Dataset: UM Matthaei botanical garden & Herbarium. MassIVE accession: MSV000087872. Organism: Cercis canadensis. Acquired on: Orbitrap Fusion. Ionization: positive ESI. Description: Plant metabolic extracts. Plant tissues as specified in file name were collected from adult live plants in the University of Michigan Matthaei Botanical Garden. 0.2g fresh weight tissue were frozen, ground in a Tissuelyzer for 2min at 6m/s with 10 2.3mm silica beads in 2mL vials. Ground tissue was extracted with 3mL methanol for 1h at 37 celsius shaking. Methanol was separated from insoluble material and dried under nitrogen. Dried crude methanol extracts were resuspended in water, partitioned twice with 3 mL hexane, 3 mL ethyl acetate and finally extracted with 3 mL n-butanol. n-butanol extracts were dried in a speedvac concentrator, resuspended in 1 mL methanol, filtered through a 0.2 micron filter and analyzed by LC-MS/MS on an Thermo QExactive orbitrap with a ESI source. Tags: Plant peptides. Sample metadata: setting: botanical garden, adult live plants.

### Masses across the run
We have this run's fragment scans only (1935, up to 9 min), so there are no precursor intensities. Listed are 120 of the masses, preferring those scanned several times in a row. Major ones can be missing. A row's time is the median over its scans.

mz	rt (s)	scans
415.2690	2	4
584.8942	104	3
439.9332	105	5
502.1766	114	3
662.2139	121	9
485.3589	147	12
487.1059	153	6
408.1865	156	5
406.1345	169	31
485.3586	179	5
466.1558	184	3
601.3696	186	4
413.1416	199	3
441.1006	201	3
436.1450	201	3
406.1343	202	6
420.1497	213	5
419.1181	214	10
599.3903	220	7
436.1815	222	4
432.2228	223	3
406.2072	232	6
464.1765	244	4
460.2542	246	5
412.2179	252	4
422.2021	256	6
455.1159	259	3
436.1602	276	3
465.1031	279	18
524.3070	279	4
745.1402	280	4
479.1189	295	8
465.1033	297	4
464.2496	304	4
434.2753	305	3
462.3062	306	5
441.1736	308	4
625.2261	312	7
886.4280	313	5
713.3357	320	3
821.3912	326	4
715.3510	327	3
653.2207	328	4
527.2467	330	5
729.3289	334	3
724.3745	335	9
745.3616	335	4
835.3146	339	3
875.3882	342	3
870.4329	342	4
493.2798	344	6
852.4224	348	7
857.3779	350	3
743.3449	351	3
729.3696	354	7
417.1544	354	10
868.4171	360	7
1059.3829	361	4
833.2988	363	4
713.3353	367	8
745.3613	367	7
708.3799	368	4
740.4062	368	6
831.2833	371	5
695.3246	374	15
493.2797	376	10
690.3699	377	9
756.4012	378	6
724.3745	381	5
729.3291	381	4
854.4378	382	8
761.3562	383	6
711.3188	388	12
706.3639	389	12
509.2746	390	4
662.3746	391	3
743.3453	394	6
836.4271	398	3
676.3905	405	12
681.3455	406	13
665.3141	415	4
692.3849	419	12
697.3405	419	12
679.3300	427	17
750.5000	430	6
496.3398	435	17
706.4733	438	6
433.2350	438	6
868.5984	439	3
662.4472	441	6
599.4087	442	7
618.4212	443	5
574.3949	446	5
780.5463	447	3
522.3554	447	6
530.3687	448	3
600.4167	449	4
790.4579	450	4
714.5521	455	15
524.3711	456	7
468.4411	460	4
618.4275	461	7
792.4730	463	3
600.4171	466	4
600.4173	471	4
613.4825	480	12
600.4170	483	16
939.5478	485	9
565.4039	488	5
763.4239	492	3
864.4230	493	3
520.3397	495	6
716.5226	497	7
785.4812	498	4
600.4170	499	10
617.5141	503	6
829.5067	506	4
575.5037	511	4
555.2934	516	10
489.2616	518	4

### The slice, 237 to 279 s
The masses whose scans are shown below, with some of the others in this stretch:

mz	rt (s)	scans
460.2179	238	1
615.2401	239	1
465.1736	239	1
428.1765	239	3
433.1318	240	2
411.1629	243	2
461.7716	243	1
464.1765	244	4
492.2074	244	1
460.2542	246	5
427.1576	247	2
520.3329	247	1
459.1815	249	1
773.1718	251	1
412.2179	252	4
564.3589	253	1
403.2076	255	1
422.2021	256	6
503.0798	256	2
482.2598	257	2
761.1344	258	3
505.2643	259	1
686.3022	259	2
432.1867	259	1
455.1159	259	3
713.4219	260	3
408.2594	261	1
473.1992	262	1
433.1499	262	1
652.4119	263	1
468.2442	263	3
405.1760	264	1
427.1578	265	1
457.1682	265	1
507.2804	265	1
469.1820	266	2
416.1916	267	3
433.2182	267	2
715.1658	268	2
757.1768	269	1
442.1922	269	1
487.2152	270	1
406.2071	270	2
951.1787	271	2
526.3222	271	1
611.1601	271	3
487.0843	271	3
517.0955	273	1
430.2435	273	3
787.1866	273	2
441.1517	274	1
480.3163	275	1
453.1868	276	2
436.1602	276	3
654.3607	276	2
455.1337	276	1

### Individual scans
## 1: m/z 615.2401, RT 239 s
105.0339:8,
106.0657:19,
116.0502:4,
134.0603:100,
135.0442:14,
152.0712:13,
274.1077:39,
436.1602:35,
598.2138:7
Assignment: Candidate ion formulas, none certain: C27H39N2O14+ 0.89. Top candidate: [M+NH4]+ of C27H35NO14. Assuming C27H39N2O14+: fragments: 598.2138 C27H36NO14+, 274.1077 C15H16NO4+, 152.0712 C8H10NO2+, 135.0442 C8H7O2+, 134.0603 C8H8NO+, 106.0657 C7H8N+, 105.0339 C7H5O+.

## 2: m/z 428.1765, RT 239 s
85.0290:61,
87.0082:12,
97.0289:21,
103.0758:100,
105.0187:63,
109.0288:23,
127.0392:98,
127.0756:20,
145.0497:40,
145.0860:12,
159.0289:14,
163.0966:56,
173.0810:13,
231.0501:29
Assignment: C16H30NO12+; most likely C16H26O12 as [M+NH4]+. No structure assigned.
Peaks:
  85.0290 C4H5O2+
  87.0082 C3H3O3+
  97.0289 C5H5O2+
  103.0758 C5H11O2+
  105.0187 C3H5O4+
  109.0288 C6H5O2+
  127.0392 C6H7O3+
  127.0756 C7H11O2+
  145.0497 C6H9O4+
  145.0860 C7H13O3+
  159.0289 C6H7O5+
  163.0966 C7H15O4+
  173.0810 C8H13O4+
  231.0501 C9H11O7+

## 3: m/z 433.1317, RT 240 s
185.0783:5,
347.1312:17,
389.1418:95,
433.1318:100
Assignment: Appears at about the same time as scan 2, and together they fit one molecule, C16H26O12, as [M+NH4]+ there and [M+Na]+ here. That would make the ion C16H26NaO12+.

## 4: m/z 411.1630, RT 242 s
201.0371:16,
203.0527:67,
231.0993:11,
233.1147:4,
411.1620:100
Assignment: C18H28NaO9+; most likely C18H28O9 as [M+Na]+. No structure assigned.
Peaks:
  201.0371 C6H10NaO6+
  203.0527 C6H12NaO6+
  231.0993 C12H16NaO3+
  233.1147 C12H18NaO3+
  411.1620 C18H28NaO9+ (precursor)

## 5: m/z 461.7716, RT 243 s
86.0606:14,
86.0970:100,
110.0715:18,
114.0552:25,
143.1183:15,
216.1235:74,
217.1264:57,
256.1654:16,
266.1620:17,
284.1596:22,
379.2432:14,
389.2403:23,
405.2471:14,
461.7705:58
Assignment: Small ions: 143.1183 C7H15N2O+, 114.0552 C5H8NO2+, 110.0715 C5H8N3+, 86.0970 C5H12N+, 86.0606 C4H8NO+.

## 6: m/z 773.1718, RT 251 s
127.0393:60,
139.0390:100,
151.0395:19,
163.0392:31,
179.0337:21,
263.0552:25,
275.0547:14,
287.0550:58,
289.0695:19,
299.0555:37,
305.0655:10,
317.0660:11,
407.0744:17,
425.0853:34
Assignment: Small ions: 139.0390 C7H7O3+, 127.0393 C6H7O3+.

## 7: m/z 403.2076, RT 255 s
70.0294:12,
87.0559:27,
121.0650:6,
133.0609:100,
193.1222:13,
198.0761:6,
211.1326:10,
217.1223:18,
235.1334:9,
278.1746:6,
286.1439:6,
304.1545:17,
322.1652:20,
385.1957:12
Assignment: C18H31N2O8+; most likely C18H30N2O8 as [M+H]+. No structure assigned.
Peaks:
  70.0294 C3H4NO+
  87.0559 C3H7N2O+
  121.0650 C8H9O+
  133.0609 C4H9N2O3+
  193.1222 C12H17O2+
  198.0761 C9H12NO4+
  217.1223 C14H17O2+
  235.1334 C14H19O3+
  286.1439 C17H20NO3+
  304.1545 C17H22NO4+
  322.1652 C17H24NO5+

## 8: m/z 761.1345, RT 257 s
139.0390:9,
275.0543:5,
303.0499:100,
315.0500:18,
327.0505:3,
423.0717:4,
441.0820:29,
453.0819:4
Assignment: Ion formula C37H29O18+; adduct and structure open.

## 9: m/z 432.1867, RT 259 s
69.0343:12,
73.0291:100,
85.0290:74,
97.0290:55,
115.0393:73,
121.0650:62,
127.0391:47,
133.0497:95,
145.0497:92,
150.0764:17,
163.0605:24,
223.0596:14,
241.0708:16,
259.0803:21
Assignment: C19H30NO10+; most likely C19H26O10 as [M+NH4]+. No structure assigned.
Peaks:
  69.0343 C4H5O+
  73.0291 C3H5O2+
  85.0290 C4H5O2+
  97.0290 C5H5O2+
  115.0393 C5H7O3+
  121.0650 C8H9O+
  127.0391 C6H7O3+
  133.0497 C5H9O4+
  145.0497 C6H9O4+
  150.0764 C5H12NO4+
  163.0605 C6H11O5+
  241.0708 C11H13O6+
Candidates for C19H26O10 [M+NH4]+, with the chance of each:
  Ptelatoside A, C=Cc1ccc(OC2OC(COC3OCC(O)C(O)C3O)C(O)C(O)C2O)cc1 0.18
  C=Cc1ccc(OC2OC(COC3OCC(O)(CO)C3O)C(O)C(O)C2O)cc1 0.10
  none of these 0.72

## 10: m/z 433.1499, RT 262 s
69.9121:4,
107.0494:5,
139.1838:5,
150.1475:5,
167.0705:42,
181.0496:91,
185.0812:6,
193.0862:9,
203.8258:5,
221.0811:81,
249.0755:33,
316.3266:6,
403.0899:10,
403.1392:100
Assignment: C22H25O9+; most likely C22H24O9 as [M+H]+. No structure assigned.
Peaks:
  107.0494 C7H7O+
  167.0705 C9H11O3+
  181.0496 C9H9O4+
  185.0812 C9H13O4+
  193.0862 C11H13O3+
  221.0811 C12H13O4+
  403.1392 C21H23O8+ (loss of CH2O)
Candidates for C22H24O9 [M+H]+, with the chance of each:
  C=C(C(=O)c1cc(OC)c(O)c(OC)c1)C(CO)C(=O)c1cc(OC)c(O)c(OC)c1 0.18
  COc1cc(C2OC(=O)C3C(c4cc(OC)c(O)c(OC)c4)OCC23)cc(OC)c1O (in silico) 0.09
  none of these 0.73

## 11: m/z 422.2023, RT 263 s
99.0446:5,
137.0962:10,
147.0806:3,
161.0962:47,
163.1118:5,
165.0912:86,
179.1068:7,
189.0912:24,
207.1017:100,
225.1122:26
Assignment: C18H32NO10+; most likely C18H28O10 as [M+NH4]+. No structure assigned.
Peaks:
  99.0446 C5H7O2+
  137.0962 C9H13O+
  161.0962 C11H13O+
  163.1118 C11H15O+
  165.0912 C10H13O2+
  179.1068 C11H15O2+
  189.0912 C12H13O2+
  207.1017 C12H15O3+
  225.1122 C12H17O4+
Candidates for C18H28O10 [M+NH4]+, with the chance of each:
  CC(=CC=CCC(C)C(O)CC(=O)O)C(=O)OC1OC(CO)C(O)C(O)C1O 0.06
  CC(=CC=CCC(C)C(CC(=O)O)OC1OC(CO)C(O)C(O)C1O)C(=O)O 0.04
  none of these 0.90

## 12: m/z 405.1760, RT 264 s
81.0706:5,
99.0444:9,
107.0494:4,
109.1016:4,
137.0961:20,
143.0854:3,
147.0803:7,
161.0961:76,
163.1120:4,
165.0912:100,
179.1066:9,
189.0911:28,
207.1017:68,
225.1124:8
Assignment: C18H29O10+; most likely C18H28O10 as [M+H]+. No structure assigned.
Peaks:
  81.0706 C6H9+
  99.0444 C5H7O2+
  109.1016 C8H13+
  137.0961 C9H13O+
  147.0803 C10H11O+
  161.0961 C11H13O+
  163.1120 C11H15O+
  165.0912 C10H13O2+
  179.1066 C11H15O2+
  189.0911 C12H13O2+
  207.1017 C12H15O3+
  225.1124 C12H17O4+

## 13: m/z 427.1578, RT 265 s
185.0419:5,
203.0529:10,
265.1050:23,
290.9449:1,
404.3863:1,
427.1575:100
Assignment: Appears at about the same time as scan 12, and together they fit one molecule, C18H28O10, as [M+H]+ there and [M+Na]+ here. The ion is then C18H28NaO10+.
Peaks:
  185.0419 C6H10NaO5+
  203.0529 C6H12NaO6+
  265.1050 C12H18NaO5+
  427.1575 C18H28NaO10+ (precursor)
Candidates for C18H28O10 [M+Na]+, with the chance of each:
  CC(=CC=CCC(C)C(CC(=O)O)OC1OC(CO)C(O)C(O)C1O)C(=O)O 0.09
  COc1cc(C(O)C(C)OC2OC(CO)C(O)C(O)C2O)cc(OC)c1OC 0.04
  none of these 0.87

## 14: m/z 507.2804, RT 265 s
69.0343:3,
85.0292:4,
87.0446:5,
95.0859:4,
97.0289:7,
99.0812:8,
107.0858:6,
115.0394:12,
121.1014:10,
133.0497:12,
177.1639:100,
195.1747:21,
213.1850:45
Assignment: Ion formula C24H43O11+; adduct and structure open. Class: Prenol lipids.
Peaks:
  87.0446 C4H7O2+
  95.0859 C7H11+
  97.0289 C5H5O2+
  99.0812 C6H11O+
  107.0858 C8H11+
  115.0394 C5H7O3+
  121.1014 C9H13+
  133.0497 C5H9O4+
  177.1639 C13H21+
  195.1747 C13H23O+
  213.1850 C13H25O2+

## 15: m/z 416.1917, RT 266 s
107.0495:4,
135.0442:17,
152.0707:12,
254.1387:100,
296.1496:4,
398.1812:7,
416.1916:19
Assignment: C19H30NO9+; most likely C19H29NO9 as [M+H]+. No structure assigned.
Peaks:
  135.0442 C8H7O2+
  152.0707 C8H10NO2+
  254.1387 C13H20NO4+
  416.1916 C19H30NO9+ (precursor)

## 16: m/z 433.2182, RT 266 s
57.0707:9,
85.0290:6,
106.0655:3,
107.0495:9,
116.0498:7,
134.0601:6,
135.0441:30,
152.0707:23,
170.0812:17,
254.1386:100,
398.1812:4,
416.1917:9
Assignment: Elutes with scan 15, and together they fit one molecule, C19H29NO9, as [M+H]+ there and [M+NH4]+ here. The ion is then C19H33N2O9+.
Peaks:
  57.0707 C4H9+
  85.0290 C4H5O2+
  107.0495 C7H7O+
  116.0498 C8H6N+
  134.0601 C8H8NO+
  135.0441 C8H7O2+
  152.0707 C8H10NO2+
  170.0812 C8H12NO3+
  254.1386 C13H20NO4+
  398.1812 C19H28NO8+ (loss of H2O + NH3)

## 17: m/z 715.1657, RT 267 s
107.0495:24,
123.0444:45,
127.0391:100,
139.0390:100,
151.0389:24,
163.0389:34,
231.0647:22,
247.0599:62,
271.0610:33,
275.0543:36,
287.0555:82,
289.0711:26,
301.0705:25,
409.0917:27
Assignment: Ion formula probably C37H31O15+.
Peaks:
  107.0495 C7H7O+
  123.0444 C7H7O2+
  127.0391 C6H7O3+
  139.0390 C7H7O3+
  151.0389 C8H7O3+
  163.0389 C9H7O3+
  271.0610 C15H11O5+
  287.0555 C15H11O6+
  289.0711 C15H13O6+

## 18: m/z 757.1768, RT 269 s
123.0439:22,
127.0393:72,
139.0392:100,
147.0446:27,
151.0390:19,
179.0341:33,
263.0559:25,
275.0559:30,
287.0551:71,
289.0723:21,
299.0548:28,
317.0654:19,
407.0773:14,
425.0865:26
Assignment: Small ions: 139.0392 C7H7O3+, 127.0393 C6H7O3+.

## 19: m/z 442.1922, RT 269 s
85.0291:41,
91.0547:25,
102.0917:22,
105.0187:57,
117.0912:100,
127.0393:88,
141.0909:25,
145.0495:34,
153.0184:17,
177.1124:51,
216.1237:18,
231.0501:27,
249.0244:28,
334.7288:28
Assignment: Ion formula probably C17H32NO12+.
Peaks:
  85.0291 C4H5O2+
  91.0547 C7H7+
  105.0187 C3H5O4+
  117.0912 C6H13O2+
  127.0393 C6H7O3+
  141.0909 C8H13O2+
  145.0495 C6H9O4+
  153.0184 C7H5O4+
  177.1124 C8H17O4+
  216.1237 C10H18NO4+
  231.0501 C9H11O7+

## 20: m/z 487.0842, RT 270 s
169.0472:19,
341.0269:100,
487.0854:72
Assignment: Ion formula probably C21H20NaO12+.

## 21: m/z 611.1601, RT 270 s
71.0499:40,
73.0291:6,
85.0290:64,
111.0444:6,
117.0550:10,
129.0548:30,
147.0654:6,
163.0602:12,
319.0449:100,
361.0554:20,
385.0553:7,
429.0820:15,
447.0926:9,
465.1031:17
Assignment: Ion formula C27H31O16+; adduct and structure open.
Peaks:
  71.0499 C4H7O+
  73.0291 C3H5O2+
  85.0290 C4H5O2+
  111.0444 C6H7O2+
  117.0550 C5H9O3+
  129.0548 C6H9O3+
  147.0654 C6H11O4+
  163.0602 C6H11O5+
  429.0820 C21H17O10+
  447.0926 C21H19O11+
  465.1031 C21H21O12+

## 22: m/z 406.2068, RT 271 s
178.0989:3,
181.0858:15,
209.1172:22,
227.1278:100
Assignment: Tentatively COc1cc(CCCOC2OC(CO)C(O)C(O)C2O)cc(OC)c1OC or a related isomer (C18H28O9, [M+NH4]+). Class: Fatty Acyls.
Peaks:
  181.0858 C10H13O3+
  209.1172 C12H17O3+
  227.1278 C12H19O4+

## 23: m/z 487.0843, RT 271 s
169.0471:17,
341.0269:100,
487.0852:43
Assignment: Ion formula probably C21H20NaO12+.

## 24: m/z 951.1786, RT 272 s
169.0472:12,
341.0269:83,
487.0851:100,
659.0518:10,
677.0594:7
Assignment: Ion formula C42H40NaO24+; adduct and structure open. Class: Flavonoids.
Peaks:
  169.0472 C6H10NaO4+
  487.0851 C21H20NaO12+
  659.0518 C26H20NaO19+

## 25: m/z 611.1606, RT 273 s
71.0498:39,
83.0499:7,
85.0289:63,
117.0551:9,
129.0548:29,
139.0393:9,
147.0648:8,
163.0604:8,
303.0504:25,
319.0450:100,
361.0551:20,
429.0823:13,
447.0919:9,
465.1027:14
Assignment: Ion formula C27H31O16+; adduct and structure open. Class: Flavonoids.
Peaks:
  71.0498 C4H7O+
  83.0499 C5H7O+
  85.0289 C4H5O2+
  117.0551 C5H9O3+
  129.0548 C6H9O3+
  139.0393 C7H7O3+
  147.0648 C6H11O4+
  163.0604 C6H11O5+
  303.0504 C15H11O7+
  429.0823 C21H17O10+

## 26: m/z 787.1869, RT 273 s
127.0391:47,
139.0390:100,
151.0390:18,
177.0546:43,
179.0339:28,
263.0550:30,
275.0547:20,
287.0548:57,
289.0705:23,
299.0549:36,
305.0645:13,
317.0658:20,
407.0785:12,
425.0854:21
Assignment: Small ions: 139.0390 C7H7O3+, 127.0391 C6H7O3+.

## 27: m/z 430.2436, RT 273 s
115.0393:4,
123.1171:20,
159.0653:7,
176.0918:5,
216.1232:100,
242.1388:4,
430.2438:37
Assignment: [M+H]+ of C21H35NO8, probably COC(=O)CCC(=O)OCCN1C(C)(C)CC(OC(=O)CCC(=O)OC)CC1(C)C.
Peaks:
  115.0393 C5H7O3+ from *C(=O)CCC(=O)OC
  123.1171 C9H15+
  159.0653 C7H11O4+ from *CCOC(=O)CCC(=O)OC
  176.0918 C7H14NO4+
  216.1232 C10H18NO4+
  242.1388 C12H20NO4+
  430.2438 C21H36NO8+ (precursor)
Candidates for C21H35NO8 [M+H]+, with the chance of each:
  COC(=O)CCC(=O)OCCN1C(C)(C)CC(OC(=O)CCC(=O)OC)CC1(C)C 0.77
  none of these 0.23

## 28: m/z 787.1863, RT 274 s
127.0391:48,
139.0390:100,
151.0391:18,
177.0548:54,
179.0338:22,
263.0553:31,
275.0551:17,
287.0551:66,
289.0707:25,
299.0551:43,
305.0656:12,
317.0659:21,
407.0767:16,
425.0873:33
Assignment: Small ions: 151.0391 C8H7O3+, 139.0390 C7H7O3+, 127.0391 C6H7O3+.

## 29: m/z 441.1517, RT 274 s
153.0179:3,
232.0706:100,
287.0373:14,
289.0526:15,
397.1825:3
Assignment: Ion formula probably C22H26NaO8+.
Peaks:
  232.0706 C11H13NaO4+•

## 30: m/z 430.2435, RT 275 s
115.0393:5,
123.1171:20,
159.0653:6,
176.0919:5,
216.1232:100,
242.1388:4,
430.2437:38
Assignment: [M+H]+ of C21H35NO8, probably COC(=O)CCC(=O)OCCN1C(C)(C)CC(OC(=O)CCC(=O)OC)CC1(C)C. Class: Carboxylic acids and derivatives.
Peaks:
  115.0393 C5H7O3+ from *C(=O)CCC(=O)OC
  123.1171 C9H15+
  159.0653 C7H11O4+ from *CCOC(=O)CCC(=O)OC
  176.0919 C7H14NO4+
  216.1232 C10H18NO4+
  242.1388 C12H20NO4+
  430.2437 C21H36NO8+ (precursor)
Candidates for C21H35NO8 [M+H]+, with the chance of each:
  COC(=O)CCC(=O)OCCN1C(C)(C)CC(OC(=O)CCC(=O)OC)CC1(C)C 0.77
  none of these 0.23

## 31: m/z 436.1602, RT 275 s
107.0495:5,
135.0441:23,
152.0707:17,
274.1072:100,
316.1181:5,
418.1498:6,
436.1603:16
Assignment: C21H26NO9+; most likely C21H25NO9 as [M+H]+. No structure assigned.

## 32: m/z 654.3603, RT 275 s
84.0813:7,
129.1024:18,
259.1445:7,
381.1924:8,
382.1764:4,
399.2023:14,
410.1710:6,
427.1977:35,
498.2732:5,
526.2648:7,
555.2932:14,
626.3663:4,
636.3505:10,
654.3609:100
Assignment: Losses from the precursor: CO to 626.3663. Small ions: 129.1024 C6H13N2O+, 84.0813 C5H10N+.

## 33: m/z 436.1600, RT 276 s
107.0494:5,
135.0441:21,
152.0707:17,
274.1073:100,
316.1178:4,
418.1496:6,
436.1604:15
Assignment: C21H26NO9+; most likely C21H25NO9 as [M+H]+. No structure assigned.

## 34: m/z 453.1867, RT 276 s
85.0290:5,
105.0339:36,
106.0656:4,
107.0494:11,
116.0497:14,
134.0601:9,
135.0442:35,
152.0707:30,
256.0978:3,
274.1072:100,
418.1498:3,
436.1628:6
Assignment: Comes out with scan 31, and together they fit one molecule, C21H25NO9, as [M+H]+ there and [M+NH4]+ here. The ion is then C21H29N2O9+.
Peaks:
  85.0290 C4H5O2+
  105.0339 C7H5O+
  106.0656 C7H8N+
  107.0494 C7H7O+
  116.0497 C8H6N+
  134.0601 C8H8NO+
  135.0442 C8H7O2+
  152.0707 C8H10NO2+
  436.1628 C21H26NO9+ (loss of NH3)

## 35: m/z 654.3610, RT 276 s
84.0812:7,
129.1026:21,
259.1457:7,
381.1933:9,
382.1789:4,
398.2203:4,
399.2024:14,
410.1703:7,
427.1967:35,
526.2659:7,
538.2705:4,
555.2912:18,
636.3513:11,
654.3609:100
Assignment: Small ions: 129.1026 C6H13N2O+, 84.0812 C5H10N+.

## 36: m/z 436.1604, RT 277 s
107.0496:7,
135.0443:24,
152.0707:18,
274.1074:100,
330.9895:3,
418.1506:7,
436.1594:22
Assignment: C21H26NO9+; most likely C21H25NO9 as [M+H]+. No structure assigned.
Peaks:
  107.0496 C7H7O+
  135.0443 C8H7O2+
  152.0707 C8H10NO2+
  274.1074 C15H16NO4+
  418.1506 C21H24NO8+ (loss of H2O)
  436.1594 C21H26NO9+ (precursor)

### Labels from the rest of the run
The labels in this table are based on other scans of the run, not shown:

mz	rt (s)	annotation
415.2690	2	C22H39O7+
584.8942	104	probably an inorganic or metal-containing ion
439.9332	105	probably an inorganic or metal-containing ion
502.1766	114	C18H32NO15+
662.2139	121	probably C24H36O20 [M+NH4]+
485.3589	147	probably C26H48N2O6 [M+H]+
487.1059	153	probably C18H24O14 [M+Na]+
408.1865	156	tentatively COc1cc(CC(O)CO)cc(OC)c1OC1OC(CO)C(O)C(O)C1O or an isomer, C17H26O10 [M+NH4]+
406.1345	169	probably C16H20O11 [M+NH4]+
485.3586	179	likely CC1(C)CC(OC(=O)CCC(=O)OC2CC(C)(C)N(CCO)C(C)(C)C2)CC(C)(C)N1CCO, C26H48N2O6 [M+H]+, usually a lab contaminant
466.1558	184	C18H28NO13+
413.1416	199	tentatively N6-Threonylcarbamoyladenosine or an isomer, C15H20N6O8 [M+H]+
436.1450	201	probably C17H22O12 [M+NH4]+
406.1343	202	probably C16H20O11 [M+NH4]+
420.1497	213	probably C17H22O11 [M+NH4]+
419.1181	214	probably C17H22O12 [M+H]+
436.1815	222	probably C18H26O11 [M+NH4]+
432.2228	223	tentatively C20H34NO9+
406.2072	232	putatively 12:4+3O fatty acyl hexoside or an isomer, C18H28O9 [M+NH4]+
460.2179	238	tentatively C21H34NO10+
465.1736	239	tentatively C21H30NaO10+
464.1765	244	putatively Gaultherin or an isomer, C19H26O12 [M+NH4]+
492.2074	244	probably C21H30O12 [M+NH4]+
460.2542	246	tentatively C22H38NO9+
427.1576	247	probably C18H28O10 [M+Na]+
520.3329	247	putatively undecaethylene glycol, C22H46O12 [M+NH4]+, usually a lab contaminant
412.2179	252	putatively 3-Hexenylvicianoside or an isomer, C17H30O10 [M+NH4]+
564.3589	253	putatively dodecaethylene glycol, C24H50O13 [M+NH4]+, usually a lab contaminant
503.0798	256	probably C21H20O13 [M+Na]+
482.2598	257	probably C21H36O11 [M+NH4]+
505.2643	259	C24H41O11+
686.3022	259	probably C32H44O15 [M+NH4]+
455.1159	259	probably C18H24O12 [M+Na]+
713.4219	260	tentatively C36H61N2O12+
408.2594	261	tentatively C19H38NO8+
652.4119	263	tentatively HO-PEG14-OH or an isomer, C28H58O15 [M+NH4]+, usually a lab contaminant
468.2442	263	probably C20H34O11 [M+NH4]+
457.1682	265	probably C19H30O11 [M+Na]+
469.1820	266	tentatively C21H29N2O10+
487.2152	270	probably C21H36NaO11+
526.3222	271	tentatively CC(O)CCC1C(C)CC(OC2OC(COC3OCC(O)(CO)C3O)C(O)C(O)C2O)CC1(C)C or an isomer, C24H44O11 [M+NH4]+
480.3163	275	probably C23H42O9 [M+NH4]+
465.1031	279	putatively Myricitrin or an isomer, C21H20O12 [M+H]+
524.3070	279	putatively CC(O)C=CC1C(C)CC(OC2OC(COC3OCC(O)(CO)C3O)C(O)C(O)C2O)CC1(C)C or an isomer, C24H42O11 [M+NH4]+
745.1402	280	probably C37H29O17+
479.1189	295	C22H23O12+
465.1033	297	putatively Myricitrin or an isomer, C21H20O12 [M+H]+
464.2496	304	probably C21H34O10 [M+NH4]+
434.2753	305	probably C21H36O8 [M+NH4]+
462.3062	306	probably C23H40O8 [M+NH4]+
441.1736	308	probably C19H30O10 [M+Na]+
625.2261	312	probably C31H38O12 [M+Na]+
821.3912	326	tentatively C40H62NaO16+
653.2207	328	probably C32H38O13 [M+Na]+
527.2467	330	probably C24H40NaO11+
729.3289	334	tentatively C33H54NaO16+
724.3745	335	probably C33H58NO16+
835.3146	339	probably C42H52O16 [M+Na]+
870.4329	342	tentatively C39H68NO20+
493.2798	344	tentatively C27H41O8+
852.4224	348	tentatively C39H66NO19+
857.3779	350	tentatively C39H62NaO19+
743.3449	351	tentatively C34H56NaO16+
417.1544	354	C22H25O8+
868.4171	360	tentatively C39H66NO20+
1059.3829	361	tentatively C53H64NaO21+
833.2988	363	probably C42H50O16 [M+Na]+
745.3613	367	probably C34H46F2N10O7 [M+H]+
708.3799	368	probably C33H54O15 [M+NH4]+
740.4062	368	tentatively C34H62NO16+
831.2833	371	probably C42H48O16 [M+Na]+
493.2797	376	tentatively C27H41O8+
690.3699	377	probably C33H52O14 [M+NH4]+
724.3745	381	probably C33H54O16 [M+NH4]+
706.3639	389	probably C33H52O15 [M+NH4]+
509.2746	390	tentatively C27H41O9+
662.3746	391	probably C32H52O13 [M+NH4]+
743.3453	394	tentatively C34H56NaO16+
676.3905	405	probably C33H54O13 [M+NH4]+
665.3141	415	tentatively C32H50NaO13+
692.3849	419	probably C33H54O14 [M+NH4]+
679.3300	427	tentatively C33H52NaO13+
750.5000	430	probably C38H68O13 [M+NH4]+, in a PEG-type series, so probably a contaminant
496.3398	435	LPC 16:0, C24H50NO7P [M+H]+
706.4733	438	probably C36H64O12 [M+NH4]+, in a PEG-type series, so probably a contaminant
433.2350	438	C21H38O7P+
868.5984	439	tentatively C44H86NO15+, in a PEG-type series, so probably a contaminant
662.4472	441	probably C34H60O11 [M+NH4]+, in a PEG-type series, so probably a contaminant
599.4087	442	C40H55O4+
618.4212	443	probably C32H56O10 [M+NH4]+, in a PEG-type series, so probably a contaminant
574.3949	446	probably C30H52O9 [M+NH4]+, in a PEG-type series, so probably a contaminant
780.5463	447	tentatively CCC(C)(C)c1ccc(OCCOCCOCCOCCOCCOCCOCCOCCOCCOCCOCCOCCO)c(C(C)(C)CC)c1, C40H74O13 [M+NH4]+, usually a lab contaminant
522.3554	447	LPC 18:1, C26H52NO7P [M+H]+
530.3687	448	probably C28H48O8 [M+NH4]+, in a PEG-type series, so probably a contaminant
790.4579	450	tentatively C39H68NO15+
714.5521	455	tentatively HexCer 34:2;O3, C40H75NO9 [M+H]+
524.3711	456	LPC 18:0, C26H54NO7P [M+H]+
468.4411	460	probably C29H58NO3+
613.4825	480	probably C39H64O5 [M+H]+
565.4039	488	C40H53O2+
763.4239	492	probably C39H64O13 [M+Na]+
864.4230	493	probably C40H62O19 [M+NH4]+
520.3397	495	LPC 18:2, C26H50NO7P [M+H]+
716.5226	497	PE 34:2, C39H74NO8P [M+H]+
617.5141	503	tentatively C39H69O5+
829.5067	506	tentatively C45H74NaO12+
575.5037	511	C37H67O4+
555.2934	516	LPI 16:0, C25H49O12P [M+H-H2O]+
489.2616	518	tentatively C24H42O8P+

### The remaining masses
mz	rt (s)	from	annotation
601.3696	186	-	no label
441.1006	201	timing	probably [M+Na]+ of the molecule that gives 436.1450 (C17H22O12)
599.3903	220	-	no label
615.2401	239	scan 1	no label
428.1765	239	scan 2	probably C16H26O12 [M+NH4]+
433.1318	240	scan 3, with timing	probably [M+Na]+ of the molecule that gives 428.1765 (C16H26O12)
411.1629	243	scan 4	probably C18H28O9 [M+Na]+
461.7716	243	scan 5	no label
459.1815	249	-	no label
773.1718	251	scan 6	no label
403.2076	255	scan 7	probably C18H30N2O8 [M+H]+
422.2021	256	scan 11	probably C18H28O10 [M+NH4]+
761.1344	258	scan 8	probably C37H29O18+
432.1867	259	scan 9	probably C19H26O10 [M+NH4]+
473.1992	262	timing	probably [M+Na]+ of the molecule that gives 468.2442 (C20H34O11)
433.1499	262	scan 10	probably C22H24O9 [M+H]+
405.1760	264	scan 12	probably C18H28O10 [M+H]+
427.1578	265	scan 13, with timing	probably [M+Na]+ of the molecule that gives 405.1760 (C18H28O10)
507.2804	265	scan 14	C24H43O11+
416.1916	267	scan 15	probably C19H29NO9 [M+H]+
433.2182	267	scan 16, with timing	probably [M+NH4]+ of the molecule that gives 416.1916 (C19H29NO9)
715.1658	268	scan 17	tentatively C37H31O15+
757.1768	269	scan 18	no label
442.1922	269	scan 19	tentatively C17H32NO12+
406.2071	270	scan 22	tentatively COc1cc(CCCOC2OC(CO)C(O)C(O)C2O)cc(OC)c1OC or an isomer, C18H28O9 [M+NH4]+
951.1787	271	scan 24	C42H40NaO24+
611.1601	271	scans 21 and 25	C27H31O16+
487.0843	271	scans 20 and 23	tentatively C21H20NaO12+
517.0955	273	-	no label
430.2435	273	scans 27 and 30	likely COC(=O)CCC(=O)OCCN1C(C)(C)CC(OC(=O)CCC(=O)OC)CC1(C)C, C21H35NO8 [M+H]+, usually a lab contaminant
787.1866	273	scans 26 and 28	no label
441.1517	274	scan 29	tentatively C22H26NaO8+
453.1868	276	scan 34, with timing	probably [M+NH4]+ of the molecule that gives 436.1602 (C21H25NO9)
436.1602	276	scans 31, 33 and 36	probably C21H25NO9 [M+H]+
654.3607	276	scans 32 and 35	no label
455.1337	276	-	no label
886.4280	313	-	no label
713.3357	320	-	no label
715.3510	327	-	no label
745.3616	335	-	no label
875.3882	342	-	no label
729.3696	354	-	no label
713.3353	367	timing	probably [M+Na]+ of the molecule that gives 708.3799 (C33H54O15)
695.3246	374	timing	probably [M+Na]+ of the molecule that gives 690.3699 (C33H52O14)
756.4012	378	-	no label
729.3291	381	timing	probably [M+Na]+ of the molecule that gives 724.3745 (C33H54O16)
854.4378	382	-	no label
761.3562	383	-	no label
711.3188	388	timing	probably [M+Na]+ of the molecule that gives 706.3639 (C33H52O15)
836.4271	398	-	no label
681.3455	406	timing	probably [M+Na]+ of the molecule that gives 676.3905 (C33H54O13)
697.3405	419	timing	probably [M+Na]+ of the molecule that gives 692.3849 (C33H54O14)
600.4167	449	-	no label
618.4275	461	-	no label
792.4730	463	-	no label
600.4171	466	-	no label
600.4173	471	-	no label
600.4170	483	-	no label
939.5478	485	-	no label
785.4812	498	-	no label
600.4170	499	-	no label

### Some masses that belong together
- At 201 s, 2 masses probably come from one molecule, C17H22O12: 436.1450 [M+NH4]+ and 441.1006 [M+Na]+.
- At 239 s, 2 masses probably come from one molecule, C16H26O12: 428.1765 [M+NH4]+ and 433.1318 [M+Na]+.
- At 263 s, 2 masses probably come from one molecule, C20H34O11: 468.2442 [M+NH4]+ and 473.1992 [M+Na]+.
- At 264 s, 2 masses probably come from one molecule, C18H28O10: 405.1760 [M+H]+ and 427.1578 [M+Na]+.
- At 267 s, 2 masses probably come from one molecule, C19H29NO9: 416.1916 [M+H]+ and 433.2182 [M+NH4]+.
- At 276 s, 2 masses probably come from one molecule, C21H25NO9: 436.1602 [M+H]+ and 453.1868 [M+NH4]+.
- At 368 s, 2 masses probably come from one molecule, C33H54O15: 708.3799 [M+NH4]+ and 713.3353 [M+Na]+.
- At 377 s, 2 masses probably come from one molecule, C33H52O14: 690.3699 [M+NH4]+ and 695.3246 [M+Na]+.
- At 381 s, 2 masses probably come from one molecule, C33H54O16: 724.3745 [M+NH4]+ and 729.3291 [M+Na]+.
- At 389 s, 2 masses probably come from one molecule, C33H52O15: 706.3639 [M+NH4]+ and 711.3188 [M+Na]+.
- At 405 s, 2 masses probably come from one molecule, C33H54O13: 676.3905 [M+NH4]+ and 681.3455 [M+Na]+.
- At 419 s, 2 masses probably come from one molecule, C33H54O14: 692.3849 [M+NH4]+ and 697.3405 [M+Na]+.